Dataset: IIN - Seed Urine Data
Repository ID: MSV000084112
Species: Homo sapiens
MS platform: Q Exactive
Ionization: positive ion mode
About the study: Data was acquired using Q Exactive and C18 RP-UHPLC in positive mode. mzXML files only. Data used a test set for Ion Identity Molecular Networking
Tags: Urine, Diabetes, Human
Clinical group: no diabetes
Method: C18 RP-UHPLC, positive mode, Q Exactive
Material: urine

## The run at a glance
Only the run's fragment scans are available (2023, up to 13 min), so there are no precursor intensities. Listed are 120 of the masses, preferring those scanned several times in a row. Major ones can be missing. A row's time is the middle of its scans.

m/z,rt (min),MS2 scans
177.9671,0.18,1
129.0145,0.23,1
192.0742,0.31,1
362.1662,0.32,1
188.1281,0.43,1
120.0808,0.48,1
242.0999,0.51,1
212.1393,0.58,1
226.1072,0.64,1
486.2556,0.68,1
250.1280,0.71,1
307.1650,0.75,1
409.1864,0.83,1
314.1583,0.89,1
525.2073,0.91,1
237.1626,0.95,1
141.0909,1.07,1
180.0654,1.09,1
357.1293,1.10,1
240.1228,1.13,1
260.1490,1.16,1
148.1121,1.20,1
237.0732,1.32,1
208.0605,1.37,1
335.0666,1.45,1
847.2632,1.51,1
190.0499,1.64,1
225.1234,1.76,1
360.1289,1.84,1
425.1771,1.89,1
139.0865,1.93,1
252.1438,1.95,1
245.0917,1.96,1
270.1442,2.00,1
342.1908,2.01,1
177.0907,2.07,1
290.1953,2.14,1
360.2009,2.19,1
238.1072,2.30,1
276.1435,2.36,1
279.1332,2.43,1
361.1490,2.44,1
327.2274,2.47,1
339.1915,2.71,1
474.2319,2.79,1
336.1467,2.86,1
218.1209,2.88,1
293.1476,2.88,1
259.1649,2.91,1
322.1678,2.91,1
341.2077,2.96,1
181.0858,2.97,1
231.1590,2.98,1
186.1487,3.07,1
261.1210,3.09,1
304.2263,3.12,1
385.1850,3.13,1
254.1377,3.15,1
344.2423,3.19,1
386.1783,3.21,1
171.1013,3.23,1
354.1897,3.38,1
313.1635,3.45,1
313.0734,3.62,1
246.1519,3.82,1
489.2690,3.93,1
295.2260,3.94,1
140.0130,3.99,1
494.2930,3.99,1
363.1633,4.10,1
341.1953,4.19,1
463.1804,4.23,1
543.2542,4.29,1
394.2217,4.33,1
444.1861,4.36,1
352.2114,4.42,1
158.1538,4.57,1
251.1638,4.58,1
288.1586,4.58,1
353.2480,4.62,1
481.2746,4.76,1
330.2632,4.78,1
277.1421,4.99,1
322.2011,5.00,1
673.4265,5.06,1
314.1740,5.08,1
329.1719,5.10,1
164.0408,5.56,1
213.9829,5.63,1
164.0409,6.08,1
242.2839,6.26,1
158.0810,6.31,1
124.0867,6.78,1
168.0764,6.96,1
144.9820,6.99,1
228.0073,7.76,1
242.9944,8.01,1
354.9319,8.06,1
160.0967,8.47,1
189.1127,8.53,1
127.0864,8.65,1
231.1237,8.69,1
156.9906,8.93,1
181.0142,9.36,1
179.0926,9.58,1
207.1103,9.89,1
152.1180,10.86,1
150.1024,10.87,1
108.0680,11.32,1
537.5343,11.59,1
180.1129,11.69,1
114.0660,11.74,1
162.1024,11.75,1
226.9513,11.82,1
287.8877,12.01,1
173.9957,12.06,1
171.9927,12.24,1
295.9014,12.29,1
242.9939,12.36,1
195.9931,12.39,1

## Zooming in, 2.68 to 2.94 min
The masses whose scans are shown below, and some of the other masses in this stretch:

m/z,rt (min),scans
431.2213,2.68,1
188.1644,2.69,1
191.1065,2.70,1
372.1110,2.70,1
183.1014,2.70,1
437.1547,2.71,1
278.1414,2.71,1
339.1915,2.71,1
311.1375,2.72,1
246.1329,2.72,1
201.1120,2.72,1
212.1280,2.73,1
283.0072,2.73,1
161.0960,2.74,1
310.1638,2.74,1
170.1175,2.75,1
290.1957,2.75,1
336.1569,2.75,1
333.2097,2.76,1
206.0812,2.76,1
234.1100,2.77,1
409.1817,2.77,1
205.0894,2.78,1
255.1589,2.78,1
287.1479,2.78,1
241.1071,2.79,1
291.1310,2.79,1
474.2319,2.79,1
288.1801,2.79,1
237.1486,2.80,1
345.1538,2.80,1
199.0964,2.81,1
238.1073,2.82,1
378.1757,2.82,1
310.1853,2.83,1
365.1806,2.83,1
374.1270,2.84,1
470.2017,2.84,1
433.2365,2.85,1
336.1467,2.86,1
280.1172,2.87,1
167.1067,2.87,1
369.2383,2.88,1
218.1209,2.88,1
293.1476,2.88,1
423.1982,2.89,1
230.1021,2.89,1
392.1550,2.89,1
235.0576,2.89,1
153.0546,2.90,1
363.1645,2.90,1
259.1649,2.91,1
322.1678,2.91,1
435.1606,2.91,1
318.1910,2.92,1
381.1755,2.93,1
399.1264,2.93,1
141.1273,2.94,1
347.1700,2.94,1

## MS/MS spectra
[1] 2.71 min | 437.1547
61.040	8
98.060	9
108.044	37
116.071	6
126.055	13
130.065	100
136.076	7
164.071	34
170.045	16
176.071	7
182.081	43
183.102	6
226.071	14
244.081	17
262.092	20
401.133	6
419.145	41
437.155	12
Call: Tentative composition C20H25N2O9+.
Assigned peaks: 98.060 C5H8NO+ | 108.044 C6H6NO+ | 116.071 C5H10NO2+ | 126.055 C6H8NO2+ | 130.065 C9H8N+ | 136.076 C8H10NO+ | 164.071 C9H10NO2+ | 170.045 C7H8NO4+ | 176.071 C10H10NO2+ | 182.081 C9H12NO3+ | 183.102 C10H15O3+ | 226.071 C10H12NO5+ | 244.081 C10H14NO6+ | 262.092 C10H16NO7+ | 401.133 C20H21N2O7+ | 419.145 C20H23N2O8+ | 437.155 C20H25N2O9+ precursor

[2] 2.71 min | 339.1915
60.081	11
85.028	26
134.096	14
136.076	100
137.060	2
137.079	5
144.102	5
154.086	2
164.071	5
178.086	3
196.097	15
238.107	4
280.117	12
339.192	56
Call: Losses from the precursor: C3H9N to 280.117. Tentative formulas, best first: C17H27N2O5+ 0.61. If C17H27N2O5+: peaks explained: 280.117 C14H18NO5+, 238.107 C12H16NO4+, 196.097 C10H14NO3+, 164.071 C9H10NO2+, 144.102 C7H14NO2+, 136.076 C8H10NO+, 134.096 C9H12N+, 85.028 C4H5O2+, 60.081 C3H10N+. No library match.

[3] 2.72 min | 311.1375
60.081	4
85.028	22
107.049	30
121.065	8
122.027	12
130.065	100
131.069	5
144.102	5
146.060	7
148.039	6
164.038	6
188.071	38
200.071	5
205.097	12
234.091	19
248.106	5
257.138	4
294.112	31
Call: [M+H]+ of C18H18N2O3; a weak lead is O=C(O)C(Cc1c[nH]c2ccccc12)NCc1ccc(O)cc1 or something close to it.
Chance of each structure for C18H18N2O3 [M+H]+: O=C(O)C(Cc1c[nH]c2ccccc12)NCc1ccc(O)cc1: 31% | not listed: 69%
Assigned peaks: 60.081 C3H10N+ | 85.028 C4H5O2+ | 107.049 C7H7O+ | 121.065 C8H9O+ | 130.065 C9H8N+ | 146.060 C9H8NO+ | 148.039 C8H6NO2+ | 188.071 C11H10NO2+ | 200.071 C12H10NO2+ | 205.097 C11H13N2O2+ | 234.091 C16H12NO+ | 248.106 C17H14NO+ | 294.112 C18H16NO3+

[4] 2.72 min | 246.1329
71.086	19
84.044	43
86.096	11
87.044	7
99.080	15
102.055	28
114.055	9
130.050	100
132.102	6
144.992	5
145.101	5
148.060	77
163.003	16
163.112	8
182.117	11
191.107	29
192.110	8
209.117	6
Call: Putatively Glu-C6:0 (C11H19NO5, [M+H]+): CCCCCC(=O)NC(CCC(=O)O)C(=O)O.
Assigned peaks: 71.086 C5H11+ (piece *CCCCC) | 84.044 C4H6NO+ | 86.096 C5H12N+ | 87.044 C4H7O2+ | 99.080 C6H11O+ (piece *C(=O)CCCCC) | 102.055 C4H8NO2+ | 114.055 C5H8NO2+ | 130.050 C5H8NO3+ | 132.102 C6H14NO2+ | 148.060 C5H10NO4+ (piece *NC(CCC(=O)O)C(=O)O) | 182.117 C10H16NO2+

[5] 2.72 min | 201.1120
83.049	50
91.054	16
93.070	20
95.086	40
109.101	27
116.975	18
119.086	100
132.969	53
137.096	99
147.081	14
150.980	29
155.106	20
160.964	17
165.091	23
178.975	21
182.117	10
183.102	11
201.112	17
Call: Composition C10H17O4+; not identified further.
Assigned peaks: 83.049 C5H7O+ | 91.054 C7H7+ | 93.070 C7H9+ | 95.086 C7H11+ | 109.101 C8H13+ | 119.086 C9H11+ | 137.096 C9H13O+ | 147.081 C10H11O+ | 155.106 C9H15O2+ | 165.091 C10H13O2+ | 183.102 C10H15O3+ | 201.112 C10H17O4+ precursor

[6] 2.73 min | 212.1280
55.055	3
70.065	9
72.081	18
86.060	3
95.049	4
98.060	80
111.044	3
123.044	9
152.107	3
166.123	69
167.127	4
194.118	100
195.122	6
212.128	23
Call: Likely formula C11H17NO3 ([M+H]+, ion C11H18NO3+).
Assigned peaks: 70.065 C4H8N+ | 72.081 C4H10N+ | 95.049 C6H7O+ | 98.060 C5H8NO+ | 123.044 C7H7O2+ | 166.123 C10H16NO+ | 194.118 C11H16NO2+ | 212.128 C11H18NO3+ precursor

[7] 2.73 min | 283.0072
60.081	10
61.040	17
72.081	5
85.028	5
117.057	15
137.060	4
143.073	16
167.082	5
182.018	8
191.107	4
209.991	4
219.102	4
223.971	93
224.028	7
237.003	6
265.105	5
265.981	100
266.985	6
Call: [M+H]+ of C11H11BrN2O2; a weak lead is 5-Bromo-tryptophan, NC(Cc1c[nH]c2ccc(Br)cc12)C(=O)O or something close to it.
Chance of each structure for C11H11BrN2O2 [M+H]+: 5-Bromo-tryptophan, NC(Cc1c[nH]c2ccc(Br)cc12)C(=O)O: 22% | 2-amino-3-(6-bromo-1H-indol-3-yl)propanoic acid, NC(Cc1c[nH]c2cc(Br)ccc12)C(=O)O: 18% | not listed: 60%
Assigned peaks: 85.028 C4H5O2+ | 117.057 C8H7N+• | 137.060 C8H9O2+ | 143.073 C10H9N+• | 167.082 C8H11N2O2+ | 209.991 C9H9BrN+ | 223.971 C9H7BrNO+ | 237.003 C10H10BrN2+ | 265.981 C11H9BrNO2+

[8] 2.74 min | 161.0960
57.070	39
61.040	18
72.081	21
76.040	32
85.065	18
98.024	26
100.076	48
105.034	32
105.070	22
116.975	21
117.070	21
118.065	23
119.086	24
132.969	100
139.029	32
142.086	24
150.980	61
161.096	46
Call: Tentative composition C11H13O+. Much of the strong signal is not assigned to this ion.

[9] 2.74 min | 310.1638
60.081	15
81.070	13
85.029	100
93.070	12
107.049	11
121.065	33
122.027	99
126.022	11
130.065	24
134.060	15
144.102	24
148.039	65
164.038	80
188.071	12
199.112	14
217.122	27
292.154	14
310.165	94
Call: Tentative composition C16H24NO5+. This scan alone may not settle the call.
Assigned peaks: 60.081 C3H10N+ | 81.070 C6H9+ | 85.029 C4H5O2+ | 93.070 C7H9+ | 107.049 C7H7O+ | 121.065 C8H9O+ | 130.065 C9H8N+ | 134.060 C8H8NO+ | 144.102 C7H14NO2+ | 148.039 C8H6NO2+ | 199.112 C14H15O+ | 217.122 C14H17O2+ | 292.154 C16H22NO4+ | 310.165 C16H24NO5+ precursor

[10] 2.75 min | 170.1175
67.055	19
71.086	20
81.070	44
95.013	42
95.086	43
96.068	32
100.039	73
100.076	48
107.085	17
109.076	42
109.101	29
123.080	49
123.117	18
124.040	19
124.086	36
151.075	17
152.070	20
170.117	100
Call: Composition C9H16NO2+; not identified further.
Assigned peaks: 67.055 C5H7+ | 71.086 C5H11+ | 81.070 C6H9+ | 95.086 C7H11+ | 100.039 C4H6NO2+ | 100.076 C5H10NO+ | 107.085 C8H11+ | 109.101 C8H13+ | 123.080 C8H11O+ | 170.117 C9H16NO2+ precursor

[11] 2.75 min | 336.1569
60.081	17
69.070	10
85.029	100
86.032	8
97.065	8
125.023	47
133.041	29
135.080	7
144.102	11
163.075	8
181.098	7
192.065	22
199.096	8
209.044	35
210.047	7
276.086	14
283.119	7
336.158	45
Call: Small ions: 144.102 C7H14NO2+, 135.080 C9H11O+, 125.023 C6H5O3+, 97.065 C6H9O+, 85.029 C4H5O2+, 69.070 C5H9+, 60.081 C3H10N+. Commonly read as 85.029 (the acylcarnitine marker), though other structures fit. Tentative formulas, best first: C14H27NO6P+ 0.35. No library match.

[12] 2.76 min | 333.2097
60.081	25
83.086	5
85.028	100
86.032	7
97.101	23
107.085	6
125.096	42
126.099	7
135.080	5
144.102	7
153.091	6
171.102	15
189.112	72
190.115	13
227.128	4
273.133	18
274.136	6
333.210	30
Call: A weak lead: CAR 9:1;O2, C16H29NO6, [M+H]+. The selected precursor is its M+1 isotope peak.

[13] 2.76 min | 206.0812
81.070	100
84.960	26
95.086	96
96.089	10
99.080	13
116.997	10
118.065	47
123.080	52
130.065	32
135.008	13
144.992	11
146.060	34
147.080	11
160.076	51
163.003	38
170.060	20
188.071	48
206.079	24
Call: Likely Indolelactic acid, O=C(O)C(O)Cc1c[nH]c2ccccc12 (C11H11NO3, [M+H]+).
Chance of each structure for C11H11NO3 [M+H]+: Indolelactic acid, O=C(O)C(O)Cc1c[nH]c2ccccc12: 77% | not listed: 23%
Assigned peaks: 81.070 C6H9+ | 118.065 C8H8N+ (piece *c1c[nH]c2ccccc12) | 123.080 C8H11O+ | 130.065 C9H8N+ indolylmethyl (quinolinium) | 146.060 C9H8NO+ | 147.080 C10H11O+ | 160.076 C10H10NO+ | 170.060 C11H8NO+ | 188.071 C11H10NO2+ | 206.079 C11H12NO3+ precursor

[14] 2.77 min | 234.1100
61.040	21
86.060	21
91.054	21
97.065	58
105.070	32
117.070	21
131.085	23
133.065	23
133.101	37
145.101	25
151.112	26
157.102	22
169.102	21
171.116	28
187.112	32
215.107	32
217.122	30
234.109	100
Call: Comes out with scan 6, and together they fit one molecule, C11H17NO3, as [M+H]+ there and [M+Na]+ here. So this ion is probably C11H17NNaO3+.
Assigned peaks: 86.060 C4H8NO+ | 91.054 C7H7+ | 97.065 C6H9O+ | 105.070 C8H9+ | 117.070 C9H9+ | 131.085 C10H11+ | 133.065 C9H9O+ | 133.101 C10H13+ | 145.101 C11H13+ | 151.112 C10H15O+ | 234.109 C11H17NNaO3+ precursor

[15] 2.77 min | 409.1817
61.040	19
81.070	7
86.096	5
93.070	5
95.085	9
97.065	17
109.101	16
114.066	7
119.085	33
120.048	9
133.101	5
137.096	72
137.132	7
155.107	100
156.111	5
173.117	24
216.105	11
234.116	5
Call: Small ions: 173.117 C9H17O3+, 155.107 C9H15O2+, 137.132 C10H17+, 137.096 C9H13O+, 119.085 C9H11+, 114.066 C4H8N3O+, 109.101 C8H13+, 97.065 C6H9O+, 95.085 C7H11+, 81.070 C6H9+. Formula: undetermined. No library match.

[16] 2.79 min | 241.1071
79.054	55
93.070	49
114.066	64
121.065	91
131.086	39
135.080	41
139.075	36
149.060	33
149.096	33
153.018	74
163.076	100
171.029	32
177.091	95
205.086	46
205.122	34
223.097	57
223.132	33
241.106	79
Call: Likely formula C12H16O5 ([M+H]+, ion C12H17O5+).
Assigned peaks: 79.054 C6H7+ | 93.070 C7H9+ | 121.065 C8H9O+ | 131.086 C10H11+ | 135.080 C9H11O+ | 139.075 C8H11O2+ | 149.060 C9H9O2+ | 149.096 C10H13O+ | 153.018 C7H5O4+ | 163.076 C10H11O2+ | 171.029 C7H7O5+ | 177.091 C11H13O2+ | 205.086 C12H13O3+ | 223.097 C12H15O4+ | 241.106 C12H17O5+ precursor

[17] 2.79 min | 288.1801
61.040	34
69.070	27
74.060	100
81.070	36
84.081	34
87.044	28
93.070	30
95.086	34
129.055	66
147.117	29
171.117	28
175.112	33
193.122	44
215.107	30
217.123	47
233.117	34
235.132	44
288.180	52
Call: Composition C14H26NO5+; not identified further.
Assigned peaks: 69.070 C5H9+ | 81.070 C6H9+ | 87.044 C4H7O2+ | 93.070 C7H9+ | 95.086 C7H11+ | 129.055 C6H9O3+ | 147.117 C11H15+ | 171.117 C13H15+ | 175.112 C12H15O+ | 193.122 C12H17O2+ | 217.123 C14H17O2+ | 235.132 C14H19O3+ | 288.180 C14H26NO5+ precursor

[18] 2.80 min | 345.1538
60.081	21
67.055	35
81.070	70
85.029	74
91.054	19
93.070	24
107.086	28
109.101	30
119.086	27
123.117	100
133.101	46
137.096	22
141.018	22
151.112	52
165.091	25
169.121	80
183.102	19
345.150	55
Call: Tentative composition C14H26NaO8+.
Assigned peaks: 67.055 C5H7+ | 81.070 C6H9+ | 85.029 C4H5O2+ | 91.054 C7H7+ | 93.070 C7H9+ | 107.086 C8H11+ | 109.101 C8H13+ | 119.086 C9H11+ | 123.117 C9H15+ | 133.101 C10H13+ | 137.096 C9H13O+ | 141.018 C6H5O4+ | 151.112 C10H15O+ | 165.091 C10H13O2+ | 169.121 C10H17O2+ | 183.102 C10H15O3+ | 345.150 C14H26NaO8+ precursor

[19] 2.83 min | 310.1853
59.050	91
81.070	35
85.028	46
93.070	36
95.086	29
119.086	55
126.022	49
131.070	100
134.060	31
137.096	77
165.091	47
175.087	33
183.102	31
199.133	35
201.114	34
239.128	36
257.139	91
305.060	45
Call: Small ions: 137.096 C9H13O+, 131.070 C6H11O3+, 119.086 C9H11+, 95.086 C7H11+, 93.070 C7H9+, 85.028 C4H5O2+, 81.070 C6H9+, 59.050 C3H7O+. Tentative formulas, best first: C13H28NO7+ 0.41. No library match.

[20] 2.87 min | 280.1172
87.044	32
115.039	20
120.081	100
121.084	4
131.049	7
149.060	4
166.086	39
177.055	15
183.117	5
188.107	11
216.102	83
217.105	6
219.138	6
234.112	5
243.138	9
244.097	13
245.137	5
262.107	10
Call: Likely formula C14H17NO5 ([M+H]+, ion C14H18NO5+). Class: Carboxylic acids and derivatives.
Chance of each structure for C14H17NO5 [M+H]+: 5-[[(1S)-1-carboxy-2-phenylethyl]amino]-5-oxopentanoic acid, O=C(O)CCCC(=O)NC(Cc1ccccc1)C(=O)O: 14% | CC(CC(=O)NC(Cc1ccccc1)C(=O)O)C(=O)O (in silico): 4% | CC(CC(=O)O)C(=O)NC(Cc1ccccc1)C(=O)O (in silico): 4% | not listed: 78%
Assigned peaks: 87.044 C4H7O2+ | 115.039 C5H7O3+ | 120.081 C8H10N+ | 131.049 C9H7O+ | 149.060 C9H9O2+ | 166.086 C9H12NO2+ | 177.055 C10H9O3+ | 188.107 C12H14NO+ | 216.102 C13H14NO2+ | 234.112 C13H16NO3+ | 244.097 C14H14NO3+ | 262.107 C14H16NO4+

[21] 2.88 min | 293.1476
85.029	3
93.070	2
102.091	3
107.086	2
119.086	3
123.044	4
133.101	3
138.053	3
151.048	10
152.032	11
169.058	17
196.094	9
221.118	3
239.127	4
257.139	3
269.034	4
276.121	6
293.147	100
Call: Likely formula C13H22N2O4 ([M+Na]+, ion C13H22N2NaO4+). Class: Carboxylic acids and derivatives.
Assigned peaks: 85.029 C4H5O2+ | 93.070 C7H9+ | 102.091 C5H12NO+ | 107.086 C8H11+ | 119.086 C9H11+ | 123.044 C7H7O2+ | 133.101 C10H13+ | 138.053 C5H9NNaO2+ | 151.048 C5H8N2NaO2+ | 152.032 C5H7NNaO3+ | 169.058 C5H10N2NaO3+ | 196.094 C8H15NNaO3+ | 221.118 C13H17O3+ | 239.127 C13H19O4+ | 276.121 C13H19NNaO4+ | 293.147 C13H22N2NaO4+ precursor

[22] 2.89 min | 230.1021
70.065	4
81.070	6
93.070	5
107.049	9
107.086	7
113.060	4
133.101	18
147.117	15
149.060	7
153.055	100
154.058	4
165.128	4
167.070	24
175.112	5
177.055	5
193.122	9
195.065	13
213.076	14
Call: Likely formula C10H12O5 ([M+NH4]+, ion C10H16NO5+).
Assigned peaks: 81.070 C6H9+ | 93.070 C7H9+ | 107.049 C7H7O+ | 107.086 C8H11+ | 113.060 C6H9O2+ | 149.060 C9H9O2+ | 153.055 C8H9O3+ | 167.070 C9H11O3+ | 177.055 C10H9O3+ | 195.065 C10H11O4+ | 213.076 C10H13O5+

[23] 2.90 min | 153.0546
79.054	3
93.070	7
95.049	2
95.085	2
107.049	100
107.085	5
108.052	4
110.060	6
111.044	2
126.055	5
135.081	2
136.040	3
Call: Likely formula C8H8O3 ([M+H]+, ion C8H9O3+).
Chance of each structure for C8H8O3 [M+H]+: 4-hydroxyphenylacetic acid, O=C(O)Cc1ccc(O)cc1: 5% | 3-Hydroxyphenylacetic acid, O=C(O)Cc1cccc(O)c1: 5% | Phenoxyacetic acid, O=C(O)COc1ccccc1: 5% | not listed: 85%
Assigned peaks: 107.049 C7H7O+

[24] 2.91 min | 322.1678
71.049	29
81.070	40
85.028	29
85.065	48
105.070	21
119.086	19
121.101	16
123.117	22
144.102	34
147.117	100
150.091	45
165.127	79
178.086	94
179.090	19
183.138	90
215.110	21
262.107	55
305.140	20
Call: Likely formula C14H27NO5S ([M+H]+, ion C14H28NO5S+).
Assigned peaks: 71.049 C4H7O+ | 81.070 C6H9+ | 85.028 C4H5O2+ | 85.065 C5H9O+ | 105.070 C8H9+ | 119.086 C9H11+ | 121.101 C9H13+ | 123.117 C9H15+ | 144.102 C7H14NO2+ | 147.117 C11H15+ | 150.091 C9H12NO+ | 165.127 C11H17O+ | 183.138 C11H19O2+ | 215.110 C11H19O2S+ | 305.140 C14H25O5S+

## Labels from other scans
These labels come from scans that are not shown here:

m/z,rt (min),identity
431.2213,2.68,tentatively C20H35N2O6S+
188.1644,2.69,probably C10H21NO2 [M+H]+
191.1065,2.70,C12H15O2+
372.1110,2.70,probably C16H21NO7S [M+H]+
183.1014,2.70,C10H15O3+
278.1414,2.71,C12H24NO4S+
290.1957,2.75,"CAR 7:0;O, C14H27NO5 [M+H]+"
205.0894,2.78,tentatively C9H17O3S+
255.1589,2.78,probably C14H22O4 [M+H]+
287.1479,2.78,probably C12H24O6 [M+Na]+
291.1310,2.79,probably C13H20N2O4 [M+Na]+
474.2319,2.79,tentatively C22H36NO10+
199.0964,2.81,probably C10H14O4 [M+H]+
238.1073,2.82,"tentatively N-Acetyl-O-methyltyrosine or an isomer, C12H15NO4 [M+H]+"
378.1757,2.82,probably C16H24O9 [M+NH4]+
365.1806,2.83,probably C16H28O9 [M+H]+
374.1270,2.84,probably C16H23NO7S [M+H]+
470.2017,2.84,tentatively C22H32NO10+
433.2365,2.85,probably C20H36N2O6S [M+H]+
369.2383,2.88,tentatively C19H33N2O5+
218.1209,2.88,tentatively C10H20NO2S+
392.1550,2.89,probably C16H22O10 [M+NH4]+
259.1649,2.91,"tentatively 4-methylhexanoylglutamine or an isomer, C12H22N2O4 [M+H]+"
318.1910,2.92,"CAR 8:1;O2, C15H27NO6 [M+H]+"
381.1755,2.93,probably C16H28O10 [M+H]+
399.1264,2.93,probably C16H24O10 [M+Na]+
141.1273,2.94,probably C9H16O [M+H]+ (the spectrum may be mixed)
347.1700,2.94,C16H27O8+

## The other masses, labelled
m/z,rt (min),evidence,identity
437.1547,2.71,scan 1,tentatively C20H25N2O9+
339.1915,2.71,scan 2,no label
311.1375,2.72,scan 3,"tentatively O=C(O)C(Cc1c[nH]c2ccccc12)NCc1ccc(O)cc1 or an isomer, C18H18N2O3 [M+H]+"
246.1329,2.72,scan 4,"putatively Glu-C6:0, C11H19NO5 [M+H]+"
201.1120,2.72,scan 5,C10H17O4+
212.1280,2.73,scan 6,probably C11H17NO3 [M+H]+
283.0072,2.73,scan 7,"tentatively 5-Bromo-tryptophan or an isomer, C11H11BrN2O2 [M+H]+"
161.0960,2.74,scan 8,tentatively C11H13O+ (the spectrum may be mixed)
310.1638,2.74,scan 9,tentatively C16H24NO5+
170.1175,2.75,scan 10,C9H16NO2+
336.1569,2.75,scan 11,no label
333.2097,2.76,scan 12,perhaps an isotope peak of C16H30NO6+
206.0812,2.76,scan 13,"likely Indolelactic acid, C11H11NO3 [M+H]+"
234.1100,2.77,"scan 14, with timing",probably [M+Na]+ of the molecule that gives 212.1280 (C11H17NO3)
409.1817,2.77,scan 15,no label
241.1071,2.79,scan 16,probably C12H16O5 [M+H]+
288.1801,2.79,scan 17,C14H26NO5+
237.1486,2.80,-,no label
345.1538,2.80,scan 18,tentatively C14H26NaO8+
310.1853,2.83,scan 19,no label
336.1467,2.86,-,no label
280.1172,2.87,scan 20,probably C14H17NO5 [M+H]+
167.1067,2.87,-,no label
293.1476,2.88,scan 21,probably C13H22N2O4 [M+Na]+
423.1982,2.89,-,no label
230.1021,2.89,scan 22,probably C10H12O5 [M+NH4]+
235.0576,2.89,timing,probably [M+Na]+ of the molecule that gives 230.1021 (C10H12O5)
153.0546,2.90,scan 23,probably C8H8O3 [M+H]+
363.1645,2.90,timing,probably [M+H-H2O]+ of the molecule that gives 381.1755 (C16H28O10)
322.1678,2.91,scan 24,probably C14H27NO5S [M+H]+
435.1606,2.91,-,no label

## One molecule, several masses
- At 2.73 min, 2 masses probably come from one molecule, C11H17NO3: 212.1280 [M+H]+ and 234.1100 [M+Na]+.
- At 2.89 min, 2 masses probably come from one molecule, C10H12O5: 230.1021 [M+NH4]+ and 235.0576 [M+Na]+.
- At 2.93 min, 2 masses probably come from one molecule, C16H28O10: 381.1755 [M+H]+ and 363.1645 [M+H-H2O]+.